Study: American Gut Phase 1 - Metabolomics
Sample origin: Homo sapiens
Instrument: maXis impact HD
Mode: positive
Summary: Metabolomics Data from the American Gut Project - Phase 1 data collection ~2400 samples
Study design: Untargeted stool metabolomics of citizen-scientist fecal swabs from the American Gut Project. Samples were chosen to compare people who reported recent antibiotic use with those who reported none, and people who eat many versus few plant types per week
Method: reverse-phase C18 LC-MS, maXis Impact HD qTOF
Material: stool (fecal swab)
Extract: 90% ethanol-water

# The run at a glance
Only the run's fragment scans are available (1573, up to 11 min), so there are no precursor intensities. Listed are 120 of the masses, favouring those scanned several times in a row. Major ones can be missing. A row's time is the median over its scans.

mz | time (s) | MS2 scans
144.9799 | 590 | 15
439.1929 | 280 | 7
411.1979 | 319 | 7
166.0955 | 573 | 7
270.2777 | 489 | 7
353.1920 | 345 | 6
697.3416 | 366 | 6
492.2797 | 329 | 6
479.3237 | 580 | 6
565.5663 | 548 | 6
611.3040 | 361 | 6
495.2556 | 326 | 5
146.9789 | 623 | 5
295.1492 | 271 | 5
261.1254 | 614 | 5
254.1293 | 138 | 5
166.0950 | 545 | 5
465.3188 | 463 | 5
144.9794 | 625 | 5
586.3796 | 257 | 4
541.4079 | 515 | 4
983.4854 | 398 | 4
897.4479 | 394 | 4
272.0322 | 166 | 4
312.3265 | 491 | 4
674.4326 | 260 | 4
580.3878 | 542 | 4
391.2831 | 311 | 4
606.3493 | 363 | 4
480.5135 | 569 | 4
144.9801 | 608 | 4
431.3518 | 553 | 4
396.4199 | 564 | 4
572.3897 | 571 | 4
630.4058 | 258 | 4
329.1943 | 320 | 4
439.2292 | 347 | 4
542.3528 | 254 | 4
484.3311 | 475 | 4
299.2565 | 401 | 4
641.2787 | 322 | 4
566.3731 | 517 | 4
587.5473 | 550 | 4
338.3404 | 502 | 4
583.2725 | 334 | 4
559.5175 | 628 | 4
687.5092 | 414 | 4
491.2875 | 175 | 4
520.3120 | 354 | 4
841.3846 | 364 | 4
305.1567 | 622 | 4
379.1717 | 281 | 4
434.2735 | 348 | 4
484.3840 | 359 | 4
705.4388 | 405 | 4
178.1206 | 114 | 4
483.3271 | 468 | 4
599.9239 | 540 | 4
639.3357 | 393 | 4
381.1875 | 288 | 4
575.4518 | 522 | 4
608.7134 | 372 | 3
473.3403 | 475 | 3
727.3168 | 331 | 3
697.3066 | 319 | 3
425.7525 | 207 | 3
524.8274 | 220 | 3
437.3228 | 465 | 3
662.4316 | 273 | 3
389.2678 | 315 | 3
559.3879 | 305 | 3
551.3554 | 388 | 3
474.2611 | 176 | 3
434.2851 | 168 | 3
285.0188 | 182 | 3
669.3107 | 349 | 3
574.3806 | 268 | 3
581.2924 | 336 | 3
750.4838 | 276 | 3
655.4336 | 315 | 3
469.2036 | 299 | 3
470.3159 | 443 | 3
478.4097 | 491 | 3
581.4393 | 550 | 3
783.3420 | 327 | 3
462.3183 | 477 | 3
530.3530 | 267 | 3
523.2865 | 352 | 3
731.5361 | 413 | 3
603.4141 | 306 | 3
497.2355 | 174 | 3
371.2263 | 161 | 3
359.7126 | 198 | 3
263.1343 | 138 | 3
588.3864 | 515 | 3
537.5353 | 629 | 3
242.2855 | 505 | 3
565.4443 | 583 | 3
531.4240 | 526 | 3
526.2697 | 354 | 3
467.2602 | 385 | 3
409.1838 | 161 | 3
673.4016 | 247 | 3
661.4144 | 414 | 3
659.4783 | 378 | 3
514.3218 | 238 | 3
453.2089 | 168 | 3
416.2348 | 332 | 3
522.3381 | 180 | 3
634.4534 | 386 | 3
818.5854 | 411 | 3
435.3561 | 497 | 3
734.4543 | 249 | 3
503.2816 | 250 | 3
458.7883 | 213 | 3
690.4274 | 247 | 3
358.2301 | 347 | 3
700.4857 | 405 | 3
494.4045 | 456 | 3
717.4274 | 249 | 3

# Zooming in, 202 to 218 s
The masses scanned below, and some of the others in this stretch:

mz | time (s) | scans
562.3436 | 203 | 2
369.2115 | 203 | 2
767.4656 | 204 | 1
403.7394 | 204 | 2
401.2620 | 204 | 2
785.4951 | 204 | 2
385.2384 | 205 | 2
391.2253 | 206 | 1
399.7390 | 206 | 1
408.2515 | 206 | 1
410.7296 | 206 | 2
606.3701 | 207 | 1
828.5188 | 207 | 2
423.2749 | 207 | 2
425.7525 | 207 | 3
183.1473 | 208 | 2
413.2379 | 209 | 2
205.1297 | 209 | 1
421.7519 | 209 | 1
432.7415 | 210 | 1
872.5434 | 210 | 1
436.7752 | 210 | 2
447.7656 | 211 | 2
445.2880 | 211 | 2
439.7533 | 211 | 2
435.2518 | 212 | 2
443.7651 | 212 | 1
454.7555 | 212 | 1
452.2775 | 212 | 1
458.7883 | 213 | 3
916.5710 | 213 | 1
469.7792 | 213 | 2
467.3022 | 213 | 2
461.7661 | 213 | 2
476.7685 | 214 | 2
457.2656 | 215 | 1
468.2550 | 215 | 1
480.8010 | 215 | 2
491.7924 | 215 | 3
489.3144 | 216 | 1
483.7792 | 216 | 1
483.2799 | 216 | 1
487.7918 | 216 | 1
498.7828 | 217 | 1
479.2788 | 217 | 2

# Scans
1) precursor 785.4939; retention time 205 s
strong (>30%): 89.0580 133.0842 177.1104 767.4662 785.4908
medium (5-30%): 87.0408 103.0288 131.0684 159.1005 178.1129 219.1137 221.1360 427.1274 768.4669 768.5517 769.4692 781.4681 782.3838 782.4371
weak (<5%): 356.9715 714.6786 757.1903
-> Best ion formula, uncertain: C34H74NO18+. What was isolated is the M+1 isotope of that ion.

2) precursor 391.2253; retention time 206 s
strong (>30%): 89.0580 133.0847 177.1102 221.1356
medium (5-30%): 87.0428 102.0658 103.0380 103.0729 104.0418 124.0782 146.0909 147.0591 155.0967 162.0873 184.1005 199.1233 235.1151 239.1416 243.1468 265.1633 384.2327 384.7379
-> Likely magnesium adduct ion: MgC14H36N2O7Na+.

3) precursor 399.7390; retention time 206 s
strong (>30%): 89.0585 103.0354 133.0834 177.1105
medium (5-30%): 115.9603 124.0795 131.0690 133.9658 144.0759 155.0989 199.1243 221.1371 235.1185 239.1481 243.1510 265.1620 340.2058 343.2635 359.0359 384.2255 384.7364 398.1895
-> Small ions: 144.0759 C5H10N3O2+.

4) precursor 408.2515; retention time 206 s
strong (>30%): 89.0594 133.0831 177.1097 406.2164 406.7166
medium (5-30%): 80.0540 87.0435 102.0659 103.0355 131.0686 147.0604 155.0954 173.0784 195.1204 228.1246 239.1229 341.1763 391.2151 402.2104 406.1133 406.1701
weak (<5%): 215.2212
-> Small ions: 89.0594 C4H9O2+, 87.0435 C4H7O2+. Possible markers: 89.0594 (polyethylene glycol unit).

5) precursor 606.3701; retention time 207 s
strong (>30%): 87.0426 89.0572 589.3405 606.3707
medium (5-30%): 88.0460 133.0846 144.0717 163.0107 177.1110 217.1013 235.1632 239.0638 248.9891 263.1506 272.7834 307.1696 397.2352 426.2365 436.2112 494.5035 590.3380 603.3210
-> Best ion formula, uncertain: C26H56NO14+. This scan alone may not settle the call.

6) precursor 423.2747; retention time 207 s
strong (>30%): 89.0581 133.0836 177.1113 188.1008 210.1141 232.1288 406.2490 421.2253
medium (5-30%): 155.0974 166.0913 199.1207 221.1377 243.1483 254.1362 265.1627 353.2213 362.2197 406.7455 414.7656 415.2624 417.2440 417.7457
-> Best ion formula, uncertain: C24H39O6+. This scan alone may not settle the call. Some main peaks are unassigned, so the spectrum may be mixed.

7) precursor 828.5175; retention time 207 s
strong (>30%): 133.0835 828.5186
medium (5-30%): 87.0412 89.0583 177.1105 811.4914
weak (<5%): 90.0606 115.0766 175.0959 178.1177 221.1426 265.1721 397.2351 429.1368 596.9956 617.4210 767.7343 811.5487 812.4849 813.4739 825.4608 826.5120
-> Best ion formula, uncertain: C36H78NO19+. This scan alone may not settle the call.

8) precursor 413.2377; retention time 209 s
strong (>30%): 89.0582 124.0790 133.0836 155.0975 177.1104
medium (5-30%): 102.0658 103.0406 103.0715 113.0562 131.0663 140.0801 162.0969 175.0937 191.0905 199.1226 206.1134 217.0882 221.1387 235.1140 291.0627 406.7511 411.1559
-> Likely magnesium adduct ion: MgC15H39N3O6S+.

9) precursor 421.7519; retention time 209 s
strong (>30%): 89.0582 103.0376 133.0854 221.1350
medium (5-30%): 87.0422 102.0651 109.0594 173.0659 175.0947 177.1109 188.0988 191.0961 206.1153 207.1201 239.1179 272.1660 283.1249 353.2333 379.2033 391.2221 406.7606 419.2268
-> Small ions: 102.0651 C3H8N3O+.

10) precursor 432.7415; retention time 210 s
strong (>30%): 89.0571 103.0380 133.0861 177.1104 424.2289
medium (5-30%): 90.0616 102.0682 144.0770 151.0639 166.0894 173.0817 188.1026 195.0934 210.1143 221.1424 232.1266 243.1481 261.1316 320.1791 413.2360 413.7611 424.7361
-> Small ions: 103.0380 C4H7O3+.

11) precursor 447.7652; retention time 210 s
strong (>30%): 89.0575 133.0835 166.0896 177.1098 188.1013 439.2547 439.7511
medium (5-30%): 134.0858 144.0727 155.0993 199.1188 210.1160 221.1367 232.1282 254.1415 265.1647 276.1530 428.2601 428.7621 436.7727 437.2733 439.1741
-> No annotation.

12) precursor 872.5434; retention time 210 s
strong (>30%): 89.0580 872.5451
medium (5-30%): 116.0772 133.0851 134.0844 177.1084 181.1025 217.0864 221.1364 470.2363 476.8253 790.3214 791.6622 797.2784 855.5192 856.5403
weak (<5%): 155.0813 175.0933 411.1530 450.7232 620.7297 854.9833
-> Composition C38H82NO20+; not identified further. This scan alone may not settle the call.

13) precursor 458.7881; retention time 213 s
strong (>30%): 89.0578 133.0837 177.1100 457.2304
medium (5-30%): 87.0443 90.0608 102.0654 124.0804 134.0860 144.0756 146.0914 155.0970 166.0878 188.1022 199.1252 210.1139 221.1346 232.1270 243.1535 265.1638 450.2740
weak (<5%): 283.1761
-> Small ions: 146.0914 C5H12N3O2+, 144.0756 C5H10N3O2+, 102.0654 C3H8N3O+, 87.0443 C4H7O2+.

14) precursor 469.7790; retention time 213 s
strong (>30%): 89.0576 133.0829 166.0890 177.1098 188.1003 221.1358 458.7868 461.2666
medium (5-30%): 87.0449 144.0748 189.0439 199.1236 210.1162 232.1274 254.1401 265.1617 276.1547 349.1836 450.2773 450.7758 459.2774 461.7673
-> Small ions: 87.0449 C4H7O2+.

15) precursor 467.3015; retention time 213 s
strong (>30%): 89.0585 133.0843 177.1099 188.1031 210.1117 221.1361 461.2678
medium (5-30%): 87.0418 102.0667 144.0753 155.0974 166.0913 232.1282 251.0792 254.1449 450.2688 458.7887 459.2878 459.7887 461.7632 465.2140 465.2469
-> Best ion formula, uncertain: C26H43O7+. This scan alone may not settle the call. Some main peaks are unassigned, so the spectrum may be mixed.

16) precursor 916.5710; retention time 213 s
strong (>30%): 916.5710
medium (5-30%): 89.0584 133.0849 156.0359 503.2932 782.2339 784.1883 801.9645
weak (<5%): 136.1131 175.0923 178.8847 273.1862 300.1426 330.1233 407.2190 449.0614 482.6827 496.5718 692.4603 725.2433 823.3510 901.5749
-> [M+NH4]+ of C40H82O21, probably OCCOCCOCCOCCOCCOCCOCCOCCOCCOCCOCCOCCOCCOCCOCCOCCOCCOCCOCCOCCO.

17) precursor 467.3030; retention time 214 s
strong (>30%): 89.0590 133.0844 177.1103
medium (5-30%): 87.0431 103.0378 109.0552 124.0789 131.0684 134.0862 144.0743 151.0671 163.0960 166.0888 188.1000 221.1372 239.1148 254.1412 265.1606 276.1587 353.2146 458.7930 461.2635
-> Best ion formula, uncertain: C26H43O7+. This scan alone may not settle the call. Some main peaks are unassigned, so the spectrum may be mixed.

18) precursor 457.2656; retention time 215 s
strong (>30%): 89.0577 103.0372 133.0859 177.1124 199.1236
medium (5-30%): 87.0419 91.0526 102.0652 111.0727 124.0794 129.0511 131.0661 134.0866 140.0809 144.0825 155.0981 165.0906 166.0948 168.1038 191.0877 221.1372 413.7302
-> Best ion formula, uncertain: C20H41O11+. This scan alone may not settle the call. Some main peaks are unassigned, so the spectrum may be mixed.

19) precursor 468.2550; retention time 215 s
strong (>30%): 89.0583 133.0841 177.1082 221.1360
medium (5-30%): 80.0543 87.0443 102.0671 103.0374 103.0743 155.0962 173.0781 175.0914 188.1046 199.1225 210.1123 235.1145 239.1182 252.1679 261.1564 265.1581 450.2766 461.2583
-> Small ions: 87.0443 C4H7O2+.

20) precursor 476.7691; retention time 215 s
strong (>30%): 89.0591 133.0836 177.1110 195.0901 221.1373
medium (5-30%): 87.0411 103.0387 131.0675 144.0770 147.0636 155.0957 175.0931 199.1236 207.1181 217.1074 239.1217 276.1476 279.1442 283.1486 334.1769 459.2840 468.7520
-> Small ions: 103.0387 C4H7O3+, 89.0591 C4H9O2+. Possible markers: 89.0591 (polyethylene glycol unit).

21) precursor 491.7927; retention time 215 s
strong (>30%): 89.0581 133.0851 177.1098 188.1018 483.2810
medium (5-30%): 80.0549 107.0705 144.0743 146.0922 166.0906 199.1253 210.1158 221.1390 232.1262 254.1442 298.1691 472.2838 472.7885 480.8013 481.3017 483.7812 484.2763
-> Small ions: 107.0705 C4H11O3+.

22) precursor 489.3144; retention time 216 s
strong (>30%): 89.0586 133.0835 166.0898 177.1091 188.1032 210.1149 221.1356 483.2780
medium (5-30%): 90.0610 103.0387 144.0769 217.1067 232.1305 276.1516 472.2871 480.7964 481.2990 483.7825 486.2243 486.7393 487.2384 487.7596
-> Precursor loses NH3 to 472.2871. Small ions: 103.0387 C4H7O3+, 89.0586 C4H9O2+. Possible markers: 89.0586 (polyethylene glycol unit).

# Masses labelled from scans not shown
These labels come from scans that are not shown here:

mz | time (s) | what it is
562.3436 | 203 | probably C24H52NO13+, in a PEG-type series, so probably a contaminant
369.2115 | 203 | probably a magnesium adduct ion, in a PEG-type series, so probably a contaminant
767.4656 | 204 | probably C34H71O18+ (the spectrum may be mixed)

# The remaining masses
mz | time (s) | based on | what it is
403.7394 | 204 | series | probably an ethoxylated polymer, one of a series 44.026 Da apart in neutral mass
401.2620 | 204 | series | probably an ethoxylated polymer, one of a series 44.026 Da apart in neutral mass
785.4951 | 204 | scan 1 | perhaps an isotope peak of C34H74NO18+
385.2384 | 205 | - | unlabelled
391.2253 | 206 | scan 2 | probably a magnesium adduct ion, in a PEG-type series, so probably a contaminant
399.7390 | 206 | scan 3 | unlabelled
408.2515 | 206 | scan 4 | unlabelled
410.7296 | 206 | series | probably an ethoxylated polymer, one of a series 44.026 Da apart in neutral mass
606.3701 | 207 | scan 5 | tentatively C26H56NO14+, in a PEG-type series, so probably a contaminant
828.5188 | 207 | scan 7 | tentatively C36H78NO19+
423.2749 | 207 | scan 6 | tentatively C24H39O6+ (the spectrum may be mixed), in a PEG-type series, so probably a contaminant
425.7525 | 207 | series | probably an ethoxylated polymer, one of a series 44.026 Da apart in neutral mass
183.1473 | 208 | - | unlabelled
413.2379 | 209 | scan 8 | probably a magnesium adduct ion, in a PEG-type series, so probably a contaminant
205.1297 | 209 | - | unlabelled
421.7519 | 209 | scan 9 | unlabelled
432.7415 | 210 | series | probably an ethoxylated polymer, one of a series 44.026 Da apart in neutral mass
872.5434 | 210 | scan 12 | probably C38H82NO20+
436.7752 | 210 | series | probably an ethoxylated polymer, one of a series 44.026 Da apart in neutral mass
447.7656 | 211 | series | probably an ethoxylated polymer, one of a series 44.026 Da apart in neutral mass
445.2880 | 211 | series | probably an ethoxylated polymer, one of a series 44.026 Da apart in neutral mass
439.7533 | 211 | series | probably an ethoxylated polymer, one of a series 44.026 Da apart in neutral mass
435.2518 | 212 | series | probably an ethoxylated polymer, one of a series 44.026 Da apart in neutral mass
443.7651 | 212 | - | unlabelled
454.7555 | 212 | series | probably an ethoxylated polymer, one of a series 44.026 Da apart in neutral mass
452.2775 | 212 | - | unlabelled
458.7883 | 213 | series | probably an ethoxylated polymer, one of a series 44.026 Da apart in neutral mass
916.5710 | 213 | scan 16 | likely OCCOCCOCCOCCOCCOCCOCCOCCOCCOCCOCCOCCOCCOCCOCCOCCOCCOCCOCCOCCO, C40H82O21 [M+NH4]+, usually a lab contaminant
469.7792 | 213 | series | probably an ethoxylated polymer, one of a series 44.026 Da apart in neutral mass
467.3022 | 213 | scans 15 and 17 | tentatively C26H43O7+ (the spectrum may be mixed), in a PEG-type series, so probably a contaminant
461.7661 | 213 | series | probably an ethoxylated polymer, one of a series 44.026 Da apart in neutral mass
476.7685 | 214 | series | probably an ethoxylated polymer, one of a series 44.026 Da apart in neutral mass
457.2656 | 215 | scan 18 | tentatively C20H41O11+ (the spectrum may be mixed), in a PEG-type series, so probably a contaminant
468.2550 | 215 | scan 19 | unlabelled
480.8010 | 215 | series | probably an ethoxylated polymer, one of a series 44.026 Da apart in neutral mass
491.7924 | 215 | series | probably an ethoxylated polymer, one of a series 44.026 Da apart in neutral mass
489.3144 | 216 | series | probably an ethoxylated polymer, one of a series 44.026 Da apart in neutral mass
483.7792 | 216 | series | probably an ethoxylated polymer, one of a series 44.026 Da apart in neutral mass
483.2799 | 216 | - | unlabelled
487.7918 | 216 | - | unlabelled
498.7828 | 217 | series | probably an ethoxylated polymer, one of a series 44.026 Da apart in neutral mass
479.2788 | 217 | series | probably an ethoxylated polymer, one of a series 44.026 Da apart in neutral mass